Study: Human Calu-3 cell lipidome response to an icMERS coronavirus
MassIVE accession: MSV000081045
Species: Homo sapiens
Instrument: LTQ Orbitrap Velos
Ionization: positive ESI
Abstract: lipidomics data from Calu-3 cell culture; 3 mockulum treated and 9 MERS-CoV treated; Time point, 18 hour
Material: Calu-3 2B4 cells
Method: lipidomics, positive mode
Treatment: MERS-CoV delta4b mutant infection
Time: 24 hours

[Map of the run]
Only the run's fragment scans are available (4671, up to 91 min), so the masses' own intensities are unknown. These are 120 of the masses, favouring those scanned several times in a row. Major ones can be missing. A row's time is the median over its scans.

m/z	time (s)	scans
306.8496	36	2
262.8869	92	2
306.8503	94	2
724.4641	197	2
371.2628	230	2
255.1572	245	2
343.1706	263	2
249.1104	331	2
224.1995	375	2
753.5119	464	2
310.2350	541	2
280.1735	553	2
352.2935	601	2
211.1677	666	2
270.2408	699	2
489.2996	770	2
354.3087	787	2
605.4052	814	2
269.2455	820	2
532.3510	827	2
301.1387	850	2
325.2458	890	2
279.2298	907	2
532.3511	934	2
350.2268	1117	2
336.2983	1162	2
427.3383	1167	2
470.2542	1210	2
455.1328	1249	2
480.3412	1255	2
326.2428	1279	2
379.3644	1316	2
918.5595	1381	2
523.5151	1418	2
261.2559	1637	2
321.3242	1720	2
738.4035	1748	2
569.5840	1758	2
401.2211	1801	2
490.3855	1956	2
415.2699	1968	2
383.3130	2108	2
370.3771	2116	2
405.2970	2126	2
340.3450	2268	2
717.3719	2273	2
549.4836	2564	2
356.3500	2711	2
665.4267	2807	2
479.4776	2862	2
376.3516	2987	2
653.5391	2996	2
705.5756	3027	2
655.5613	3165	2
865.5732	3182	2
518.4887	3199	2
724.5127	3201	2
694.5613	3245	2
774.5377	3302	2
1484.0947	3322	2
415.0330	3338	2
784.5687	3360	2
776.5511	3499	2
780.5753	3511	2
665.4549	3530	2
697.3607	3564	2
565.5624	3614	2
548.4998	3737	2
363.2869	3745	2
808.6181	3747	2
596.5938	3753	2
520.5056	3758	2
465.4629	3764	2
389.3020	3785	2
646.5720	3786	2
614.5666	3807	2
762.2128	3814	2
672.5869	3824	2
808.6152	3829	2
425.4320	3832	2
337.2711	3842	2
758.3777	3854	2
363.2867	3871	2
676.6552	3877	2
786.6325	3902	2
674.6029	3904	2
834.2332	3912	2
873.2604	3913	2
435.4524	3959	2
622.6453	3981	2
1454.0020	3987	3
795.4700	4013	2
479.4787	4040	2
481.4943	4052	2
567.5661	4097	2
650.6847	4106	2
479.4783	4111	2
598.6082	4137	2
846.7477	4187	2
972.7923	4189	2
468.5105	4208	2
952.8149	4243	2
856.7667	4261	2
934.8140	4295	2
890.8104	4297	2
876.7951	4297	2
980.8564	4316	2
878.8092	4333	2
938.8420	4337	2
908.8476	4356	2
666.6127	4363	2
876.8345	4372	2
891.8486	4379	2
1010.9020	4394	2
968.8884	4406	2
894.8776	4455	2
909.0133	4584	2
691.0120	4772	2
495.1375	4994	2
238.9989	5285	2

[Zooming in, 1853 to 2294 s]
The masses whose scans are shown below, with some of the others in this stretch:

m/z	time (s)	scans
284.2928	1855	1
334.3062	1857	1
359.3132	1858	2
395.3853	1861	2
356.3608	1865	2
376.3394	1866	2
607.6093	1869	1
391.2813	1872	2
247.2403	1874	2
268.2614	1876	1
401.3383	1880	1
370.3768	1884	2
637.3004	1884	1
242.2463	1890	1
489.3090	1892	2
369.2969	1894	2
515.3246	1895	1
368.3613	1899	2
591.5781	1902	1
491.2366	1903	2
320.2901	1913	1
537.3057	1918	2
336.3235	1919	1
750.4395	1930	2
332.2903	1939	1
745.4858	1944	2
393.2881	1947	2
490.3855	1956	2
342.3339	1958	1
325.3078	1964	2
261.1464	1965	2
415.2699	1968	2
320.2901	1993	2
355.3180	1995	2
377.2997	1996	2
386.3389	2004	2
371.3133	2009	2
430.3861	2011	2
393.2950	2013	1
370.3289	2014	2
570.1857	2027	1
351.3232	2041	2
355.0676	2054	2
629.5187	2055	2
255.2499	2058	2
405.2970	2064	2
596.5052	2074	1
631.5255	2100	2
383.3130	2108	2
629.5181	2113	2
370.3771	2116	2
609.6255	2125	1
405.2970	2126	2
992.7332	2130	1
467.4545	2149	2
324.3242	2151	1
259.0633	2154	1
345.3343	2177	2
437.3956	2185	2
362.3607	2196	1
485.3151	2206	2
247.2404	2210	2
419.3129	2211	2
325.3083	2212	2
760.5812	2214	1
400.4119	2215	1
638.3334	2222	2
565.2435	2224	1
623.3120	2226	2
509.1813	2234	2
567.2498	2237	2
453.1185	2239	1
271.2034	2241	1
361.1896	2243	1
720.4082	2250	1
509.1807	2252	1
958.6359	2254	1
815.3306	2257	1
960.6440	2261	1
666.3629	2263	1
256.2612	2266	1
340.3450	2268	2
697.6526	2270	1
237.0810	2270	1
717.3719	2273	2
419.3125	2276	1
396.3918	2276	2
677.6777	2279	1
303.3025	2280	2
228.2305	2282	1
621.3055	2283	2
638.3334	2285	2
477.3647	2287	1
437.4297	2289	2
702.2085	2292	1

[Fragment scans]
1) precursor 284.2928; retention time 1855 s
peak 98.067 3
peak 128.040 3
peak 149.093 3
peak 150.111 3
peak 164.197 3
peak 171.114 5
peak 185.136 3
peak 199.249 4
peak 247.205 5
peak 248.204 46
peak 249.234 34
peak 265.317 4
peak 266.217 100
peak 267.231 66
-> Tentative composition C18H38NO+. This scan alone may not settle the call. Some main peaks are unassigned, so the spectrum may be mixed.

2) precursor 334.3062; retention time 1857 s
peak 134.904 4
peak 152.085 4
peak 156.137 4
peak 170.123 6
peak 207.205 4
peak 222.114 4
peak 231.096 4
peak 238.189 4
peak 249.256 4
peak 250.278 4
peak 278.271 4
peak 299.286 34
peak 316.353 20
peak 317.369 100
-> Tentative composition C20H41NNaO+. Another ion of the same compound would help confirm this. Some main peaks are unassigned, so the spectrum may be mixed.

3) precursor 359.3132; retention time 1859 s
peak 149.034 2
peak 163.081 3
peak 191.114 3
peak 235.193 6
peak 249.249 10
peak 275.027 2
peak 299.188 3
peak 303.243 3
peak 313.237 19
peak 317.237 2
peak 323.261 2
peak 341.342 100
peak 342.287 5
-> Tentative composition C21H43O4+. This scan alone may not settle the call. Some main peaks are unassigned, so the spectrum may be mixed.

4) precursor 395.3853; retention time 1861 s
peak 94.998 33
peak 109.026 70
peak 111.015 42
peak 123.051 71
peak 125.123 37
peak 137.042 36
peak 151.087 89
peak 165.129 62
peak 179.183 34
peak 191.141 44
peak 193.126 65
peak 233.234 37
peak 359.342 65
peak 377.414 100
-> Composition C26H51O2+; not identified further. This scan alone may not settle the call. Some main peaks are unassigned, so the spectrum may be mixed.

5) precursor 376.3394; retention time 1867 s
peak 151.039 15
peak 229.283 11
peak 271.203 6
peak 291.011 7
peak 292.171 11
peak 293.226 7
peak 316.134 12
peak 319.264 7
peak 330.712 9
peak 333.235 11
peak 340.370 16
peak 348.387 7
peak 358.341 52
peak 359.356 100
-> Tentative composition C21H46NO4+. This scan alone may not settle the call.

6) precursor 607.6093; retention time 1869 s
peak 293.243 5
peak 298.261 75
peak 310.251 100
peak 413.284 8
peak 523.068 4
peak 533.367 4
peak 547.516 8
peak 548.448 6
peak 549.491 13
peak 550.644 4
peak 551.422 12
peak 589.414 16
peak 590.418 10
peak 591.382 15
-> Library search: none. Ranked ion formulas (unconfirmed): C39H79N2O2+ 0.14.

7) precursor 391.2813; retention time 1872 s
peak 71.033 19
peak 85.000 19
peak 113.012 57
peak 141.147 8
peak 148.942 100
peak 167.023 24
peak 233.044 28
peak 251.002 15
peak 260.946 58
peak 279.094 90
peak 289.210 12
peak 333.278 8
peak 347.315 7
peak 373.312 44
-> Tentative composition C24H39O4+. Some main peaks are unassigned, so the spectrum may be mixed.

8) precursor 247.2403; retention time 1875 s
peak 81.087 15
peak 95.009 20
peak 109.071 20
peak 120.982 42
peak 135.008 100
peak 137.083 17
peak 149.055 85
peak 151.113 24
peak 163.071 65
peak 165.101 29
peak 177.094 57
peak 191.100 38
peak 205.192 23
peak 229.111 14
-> Composition C18H31+; not identified further. This scan alone may not settle the call. Some main peaks are unassigned, so the spectrum may be mixed.

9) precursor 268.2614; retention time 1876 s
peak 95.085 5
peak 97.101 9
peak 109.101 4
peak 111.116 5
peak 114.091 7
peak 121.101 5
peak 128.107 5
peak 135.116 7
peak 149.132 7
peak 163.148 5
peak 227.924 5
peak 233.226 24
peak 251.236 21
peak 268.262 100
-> A weak lead: FA 17:1 amide, C17H33NO, [M+H]+. (p = 0.58).
Assigned peaks:
- m/z 95.085 C7H11+
- m/z 97.101 C7H13+
- m/z 109.101 C8H13+
- m/z 111.116 C8H15+
- m/z 114.091 C6H12NO+
- m/z 121.101 C9H13+
- m/z 128.107 C7H14NO+
- m/z 135.116 C10H15+
- m/z 233.226 C17H29+
- m/z 251.236 C17H31O+
- m/z 268.262 C17H34NO+ (precursor)

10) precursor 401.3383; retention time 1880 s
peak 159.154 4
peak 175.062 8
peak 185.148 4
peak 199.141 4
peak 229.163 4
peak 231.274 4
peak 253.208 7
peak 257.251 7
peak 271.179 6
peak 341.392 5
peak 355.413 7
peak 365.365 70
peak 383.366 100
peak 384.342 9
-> Composition C27H45O2+; not identified further. This scan alone may not settle the call. Some main peaks are unassigned, so the spectrum may be mixed.

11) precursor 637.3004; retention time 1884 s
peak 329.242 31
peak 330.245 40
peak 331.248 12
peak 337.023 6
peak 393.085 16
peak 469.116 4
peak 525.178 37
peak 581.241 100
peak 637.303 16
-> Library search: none. Ranked ion formulas (unconfirmed): C34H45N4O6S+ 0.11. Mass differences fit C4H8 to 581.241.

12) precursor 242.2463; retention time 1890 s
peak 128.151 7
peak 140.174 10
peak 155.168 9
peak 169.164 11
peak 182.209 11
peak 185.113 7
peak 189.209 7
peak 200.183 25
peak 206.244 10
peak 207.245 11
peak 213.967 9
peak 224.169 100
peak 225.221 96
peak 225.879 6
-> Tentative composition C15H32NO+. Some main peaks are unassigned, so the spectrum may be mixed.

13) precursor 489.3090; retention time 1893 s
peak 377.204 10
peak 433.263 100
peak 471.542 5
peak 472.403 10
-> Composition C29H46O4P+; not identified further. This scan alone may not settle the call.

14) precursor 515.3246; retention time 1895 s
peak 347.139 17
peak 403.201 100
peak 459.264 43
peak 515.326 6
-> C31H48O4P+; most likely C31H47O4P as [M+H]+. No structure assigned. (p = 0.85).
Assigned peaks:
- m/z 347.139 C19H24O4P+
- m/z 403.201 C23H32O4P+
- m/z 459.264 C27H40O4P+
- m/z 515.326 C31H48O4P+ (precursor)

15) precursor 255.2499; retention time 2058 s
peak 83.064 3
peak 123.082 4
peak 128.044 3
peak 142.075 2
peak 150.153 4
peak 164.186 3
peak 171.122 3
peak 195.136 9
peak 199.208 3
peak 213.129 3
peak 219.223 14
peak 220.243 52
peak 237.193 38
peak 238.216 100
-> Tentative composition C16H32NO+. What was isolated is the M+1 isotope of that ion.

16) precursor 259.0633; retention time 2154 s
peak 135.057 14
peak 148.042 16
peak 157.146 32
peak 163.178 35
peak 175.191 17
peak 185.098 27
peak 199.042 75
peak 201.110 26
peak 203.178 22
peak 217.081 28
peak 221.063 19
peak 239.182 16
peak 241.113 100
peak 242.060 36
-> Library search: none. Formula: undetermined. Mass differences fit C2H4O2 to 199.042.

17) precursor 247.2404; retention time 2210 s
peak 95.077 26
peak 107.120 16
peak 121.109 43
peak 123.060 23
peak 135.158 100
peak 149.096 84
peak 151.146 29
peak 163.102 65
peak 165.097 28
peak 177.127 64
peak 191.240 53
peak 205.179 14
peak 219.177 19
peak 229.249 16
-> Composition C18H31+; not identified further. This scan alone may not settle the call. Some main peaks are unassigned, so the spectrum may be mixed.

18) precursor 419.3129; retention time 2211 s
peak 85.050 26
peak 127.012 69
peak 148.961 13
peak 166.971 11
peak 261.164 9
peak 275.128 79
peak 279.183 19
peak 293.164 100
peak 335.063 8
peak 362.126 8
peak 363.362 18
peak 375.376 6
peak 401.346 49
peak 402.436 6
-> Tentative composition C26H43O4+. This scan alone may not settle the call. Some main peaks are unassigned, so the spectrum may be mixed.

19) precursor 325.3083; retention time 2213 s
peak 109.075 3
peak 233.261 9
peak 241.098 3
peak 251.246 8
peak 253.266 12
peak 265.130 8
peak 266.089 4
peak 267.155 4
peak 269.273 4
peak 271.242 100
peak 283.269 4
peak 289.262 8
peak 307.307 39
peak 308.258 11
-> Composition C21H41O2+; not identified further. This scan alone may not settle the call. Some main peaks are unassigned, so the spectrum may be mixed.

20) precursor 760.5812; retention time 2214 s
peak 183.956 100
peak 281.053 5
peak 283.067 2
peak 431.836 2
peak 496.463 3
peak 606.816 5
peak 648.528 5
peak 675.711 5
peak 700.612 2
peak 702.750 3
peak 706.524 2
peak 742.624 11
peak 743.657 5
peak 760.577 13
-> Tentative composition C42H83NO8P+. This scan alone may not settle the call.

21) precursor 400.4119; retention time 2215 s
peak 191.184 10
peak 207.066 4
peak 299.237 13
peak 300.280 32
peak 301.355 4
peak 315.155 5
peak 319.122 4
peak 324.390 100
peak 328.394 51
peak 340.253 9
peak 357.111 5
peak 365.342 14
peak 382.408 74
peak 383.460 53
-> Tentative composition C25H54NO2+. This scan alone may not settle the call.

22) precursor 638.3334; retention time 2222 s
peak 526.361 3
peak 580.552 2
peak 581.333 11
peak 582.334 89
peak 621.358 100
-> Tentative composition C33H54NO7P2+. Another ion of the same compound would help confirm this. Some main peaks are unassigned, so the spectrum may be mixed.

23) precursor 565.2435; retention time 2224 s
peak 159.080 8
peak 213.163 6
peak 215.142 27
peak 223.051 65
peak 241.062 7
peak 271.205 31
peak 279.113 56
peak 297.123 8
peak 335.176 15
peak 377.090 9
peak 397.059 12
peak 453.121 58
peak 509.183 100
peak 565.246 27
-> Tentative composition C29H43O7P2+. (p = 0.58).
Assigned peaks:
- m/z 159.080 C11H11O+
- m/z 213.163 C16H21+
- m/z 215.142 C15H19O+
- m/z 223.051 C11H12O3P+
- m/z 241.062 C11H14O4P+
- m/z 271.205 C19H27O+
- m/z 279.113 C15H20O3P+
- m/z 297.123 C15H22O4P+
- m/z 335.176 C19H28O3P+
- m/z 377.090 C15H23O7P2+
- m/z 397.059 C17H19O7P2+
- m/z 453.121 C21H27O7P2+
- m/z 509.183 C25H35O7P2+
- m/z 565.246 C29H43O7P2+ (precursor)

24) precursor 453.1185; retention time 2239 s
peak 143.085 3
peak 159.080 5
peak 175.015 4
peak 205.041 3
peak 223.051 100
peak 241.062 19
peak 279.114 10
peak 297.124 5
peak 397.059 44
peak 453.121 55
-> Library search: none. Ranked ion formulas (unconfirmed): C21H27O7P2+ 0.12. Mass differences fit C4H8 to 397.059.

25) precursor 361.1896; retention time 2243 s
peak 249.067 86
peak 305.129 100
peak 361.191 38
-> Tentative composition C21H30O3P+. (p = 0.63). Class: Benzene and substituted derivatives.
Assigned peaks:
- m/z 249.067 C13H14O3P+
- m/z 305.129 C17H22O3P+
- m/z 361.191 C21H30O3P+ (precursor)
Possible structures for C21H29O3P [M+H]+ (probability):
- CC(C)(C)c1ccc(OP(C)(=O)Oc2ccc(C(C)(C)C)cc2)cc1 (0.19)
- CC(C)(C)c1ccccc1OP(C)(=O)Oc1ccccc1C(C)(C)C (in silico) (0.03)
- something else (0.78)

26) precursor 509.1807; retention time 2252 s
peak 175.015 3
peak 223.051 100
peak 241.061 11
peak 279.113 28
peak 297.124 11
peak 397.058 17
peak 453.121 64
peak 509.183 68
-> Likely metal adduct ion. (p = 0.66)

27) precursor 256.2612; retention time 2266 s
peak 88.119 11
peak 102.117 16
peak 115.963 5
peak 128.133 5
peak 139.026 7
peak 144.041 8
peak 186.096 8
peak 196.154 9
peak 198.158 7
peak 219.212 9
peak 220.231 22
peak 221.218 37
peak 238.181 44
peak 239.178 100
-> Tentative composition C16H34NO+. This scan alone may not settle the call. Some main peaks are unassigned, so the spectrum may be mixed.

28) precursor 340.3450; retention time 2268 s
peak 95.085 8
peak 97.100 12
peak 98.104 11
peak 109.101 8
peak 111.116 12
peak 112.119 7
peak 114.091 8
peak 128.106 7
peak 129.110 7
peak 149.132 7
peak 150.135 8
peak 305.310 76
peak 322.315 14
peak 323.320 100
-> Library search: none. Formula: undetermined. Mass differences fit NH3 to 323.320, H2O + NH3 to 305.310. Low-mass fragments fit 128.106 C7H14NO+, 114.091 C6H12NO+, 111.116 C8H15+, 109.101 C8H13+, 97.100 C7H13+, 95.085 C7H11+.

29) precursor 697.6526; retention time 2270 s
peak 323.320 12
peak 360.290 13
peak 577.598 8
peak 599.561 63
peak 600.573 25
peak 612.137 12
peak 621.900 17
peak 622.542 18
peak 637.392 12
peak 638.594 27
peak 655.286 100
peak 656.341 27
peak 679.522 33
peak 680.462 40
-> Tentative composition C44H86N2NaO2+. Another ion of the same compound would help confirm this. Some main peaks are unassigned, so the spectrum may be mixed.

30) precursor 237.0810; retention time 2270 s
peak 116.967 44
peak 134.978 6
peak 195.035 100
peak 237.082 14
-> Likely inorganic or metal-containing ion. (p = 0.93)

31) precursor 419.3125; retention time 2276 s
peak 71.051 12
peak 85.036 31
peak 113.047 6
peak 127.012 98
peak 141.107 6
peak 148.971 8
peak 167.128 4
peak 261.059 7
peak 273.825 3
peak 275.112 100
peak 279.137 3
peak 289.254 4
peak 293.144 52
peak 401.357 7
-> Composition C26H43O4+; not identified further. This scan alone may not settle the call. Some main peaks are unassigned, so the spectrum may be mixed.

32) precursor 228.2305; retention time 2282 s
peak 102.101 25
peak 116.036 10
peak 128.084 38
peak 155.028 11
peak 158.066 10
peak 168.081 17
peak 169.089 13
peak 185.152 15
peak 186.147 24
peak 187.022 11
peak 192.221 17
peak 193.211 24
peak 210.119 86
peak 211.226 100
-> Tentative composition C14H30NO+. Some main peaks are unassigned, so the spectrum may be mixed.

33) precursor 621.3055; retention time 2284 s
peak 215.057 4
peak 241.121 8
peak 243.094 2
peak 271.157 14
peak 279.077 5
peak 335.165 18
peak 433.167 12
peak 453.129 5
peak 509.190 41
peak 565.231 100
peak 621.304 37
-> Composition C33H51O7P2+; not identified further. This scan alone may not settle the call. Some main peaks are unassigned, so the spectrum may be mixed.

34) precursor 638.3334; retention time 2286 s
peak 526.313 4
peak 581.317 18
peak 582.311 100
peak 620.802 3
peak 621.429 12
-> Tentative composition C33H54NO7P2+. Another ion of the same compound would help confirm this.

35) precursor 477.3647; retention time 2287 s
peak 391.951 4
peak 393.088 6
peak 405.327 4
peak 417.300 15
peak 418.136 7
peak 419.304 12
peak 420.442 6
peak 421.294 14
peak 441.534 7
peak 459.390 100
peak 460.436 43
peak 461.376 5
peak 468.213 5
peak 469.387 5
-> Tentative composition C28H49N2O4+. This scan alone may not settle the call.

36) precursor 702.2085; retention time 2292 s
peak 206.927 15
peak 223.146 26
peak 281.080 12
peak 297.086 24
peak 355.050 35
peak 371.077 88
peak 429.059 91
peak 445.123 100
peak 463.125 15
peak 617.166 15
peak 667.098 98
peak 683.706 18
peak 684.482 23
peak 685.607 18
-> Likely siloxane background ion. This scan alone may not settle the call. (p = 0.93)

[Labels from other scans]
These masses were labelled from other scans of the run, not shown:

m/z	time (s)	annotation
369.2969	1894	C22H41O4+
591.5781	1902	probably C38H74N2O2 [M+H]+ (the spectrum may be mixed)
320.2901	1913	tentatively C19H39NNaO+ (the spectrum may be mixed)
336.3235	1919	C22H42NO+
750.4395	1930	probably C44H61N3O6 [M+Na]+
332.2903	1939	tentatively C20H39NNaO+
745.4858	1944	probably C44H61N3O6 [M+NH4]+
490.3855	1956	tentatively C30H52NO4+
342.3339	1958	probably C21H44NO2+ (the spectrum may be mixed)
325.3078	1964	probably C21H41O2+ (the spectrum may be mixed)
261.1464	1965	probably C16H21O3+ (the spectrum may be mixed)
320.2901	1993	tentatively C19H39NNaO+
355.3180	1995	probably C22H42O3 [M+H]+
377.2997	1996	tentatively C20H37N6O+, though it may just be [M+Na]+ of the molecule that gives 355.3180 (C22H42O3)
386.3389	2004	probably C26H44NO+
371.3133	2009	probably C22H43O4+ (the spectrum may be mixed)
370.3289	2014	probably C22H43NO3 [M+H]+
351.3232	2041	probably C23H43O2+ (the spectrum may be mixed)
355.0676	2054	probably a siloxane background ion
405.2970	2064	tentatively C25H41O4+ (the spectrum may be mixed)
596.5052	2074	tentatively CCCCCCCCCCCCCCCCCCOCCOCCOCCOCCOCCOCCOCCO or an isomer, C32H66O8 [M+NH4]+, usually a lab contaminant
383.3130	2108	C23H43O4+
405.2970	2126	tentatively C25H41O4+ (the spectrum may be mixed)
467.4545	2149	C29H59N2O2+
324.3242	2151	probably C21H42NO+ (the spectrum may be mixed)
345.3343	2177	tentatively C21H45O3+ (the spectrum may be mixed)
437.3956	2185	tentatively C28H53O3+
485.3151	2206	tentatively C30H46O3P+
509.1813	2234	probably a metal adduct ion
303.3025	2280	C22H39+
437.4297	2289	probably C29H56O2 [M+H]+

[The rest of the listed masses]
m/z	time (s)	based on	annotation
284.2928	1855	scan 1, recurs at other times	tentatively C18H38NO+ (the spectrum may be mixed) (perhaps background, or a peak's tail)
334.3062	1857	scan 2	tentatively C20H41NNaO+ (the spectrum may be mixed)
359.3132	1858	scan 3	tentatively C21H43O4+ (the spectrum may be mixed)
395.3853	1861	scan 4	probably C26H51O2+ (the spectrum may be mixed)
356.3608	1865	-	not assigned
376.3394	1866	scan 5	tentatively C21H46NO4+
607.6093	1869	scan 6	not assigned
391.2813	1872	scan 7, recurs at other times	tentatively C24H39O4+ (the spectrum may be mixed) (perhaps background, or a peak's tail)
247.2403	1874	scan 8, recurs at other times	probably C18H31+ (the spectrum may be mixed) (perhaps background, or a peak's tail)
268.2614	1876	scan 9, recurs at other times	tentatively FA 17:1 amide, C17H33NO [M+H]+, usually a lab contaminant (perhaps background, or a peak's tail)
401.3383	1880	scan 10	probably C27H45O2+ (the spectrum may be mixed)
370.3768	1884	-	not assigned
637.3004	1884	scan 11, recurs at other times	not assigned (perhaps background, or a peak's tail)
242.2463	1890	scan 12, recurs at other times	tentatively C15H32NO+ (the spectrum may be mixed) (perhaps background, or a peak's tail)
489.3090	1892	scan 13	probably C29H46O4P+
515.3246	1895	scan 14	probably C31H47O4P [M+H]+
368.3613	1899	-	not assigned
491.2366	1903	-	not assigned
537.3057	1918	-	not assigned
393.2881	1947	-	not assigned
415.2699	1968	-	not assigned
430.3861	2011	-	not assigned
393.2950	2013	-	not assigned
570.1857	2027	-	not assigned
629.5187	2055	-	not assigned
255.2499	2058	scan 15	perhaps an isotope peak of C16H32NO+
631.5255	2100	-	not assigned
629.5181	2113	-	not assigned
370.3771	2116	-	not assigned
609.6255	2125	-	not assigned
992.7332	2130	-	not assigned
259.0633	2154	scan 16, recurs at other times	not assigned (perhaps background, or a peak's tail)
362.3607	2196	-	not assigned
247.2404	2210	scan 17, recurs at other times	probably C18H31+ (the spectrum may be mixed) (perhaps background, or a peak's tail)
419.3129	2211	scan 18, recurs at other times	tentatively C26H43O4+ (the spectrum may be mixed) (perhaps background, or a peak's tail)
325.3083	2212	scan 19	probably C21H41O2+ (the spectrum may be mixed)
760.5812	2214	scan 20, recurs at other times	tentatively C42H83NO8P+ (perhaps background, or a peak's tail)
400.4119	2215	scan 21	tentatively C25H54NO2+
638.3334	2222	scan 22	tentatively C33H54NO7P2+ (the spectrum may be mixed)
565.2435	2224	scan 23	tentatively C29H43O7P2+
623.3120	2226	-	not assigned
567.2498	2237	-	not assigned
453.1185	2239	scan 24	not assigned
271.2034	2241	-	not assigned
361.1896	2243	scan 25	tentatively C21H30O3P+
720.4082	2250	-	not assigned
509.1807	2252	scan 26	probably a metal adduct ion
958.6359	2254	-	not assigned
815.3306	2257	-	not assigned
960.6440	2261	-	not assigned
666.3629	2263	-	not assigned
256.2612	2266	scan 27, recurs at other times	tentatively C16H34NO+ (the spectrum may be mixed) (perhaps background, or a peak's tail)
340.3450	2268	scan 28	not assigned
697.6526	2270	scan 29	tentatively C44H86N2NaO2+ (the spectrum may be mixed)
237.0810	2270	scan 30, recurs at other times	probably an inorganic or metal-containing ion (perhaps background, or a peak's tail)
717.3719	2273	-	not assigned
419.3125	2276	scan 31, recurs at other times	probably C26H43O4+ (the spectrum may be mixed) (perhaps background, or a peak's tail)
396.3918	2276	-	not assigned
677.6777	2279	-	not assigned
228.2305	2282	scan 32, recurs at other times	tentatively C14H30NO+ (the spectrum may be mixed) (perhaps background, or a peak's tail)
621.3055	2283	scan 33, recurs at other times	probably C33H51O7P2+ (the spectrum may be mixed) (perhaps background, or a peak's tail)
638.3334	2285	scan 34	tentatively C33H54NO7P2+
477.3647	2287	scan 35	tentatively C28H49N2O4+
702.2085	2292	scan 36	probably a siloxane background ion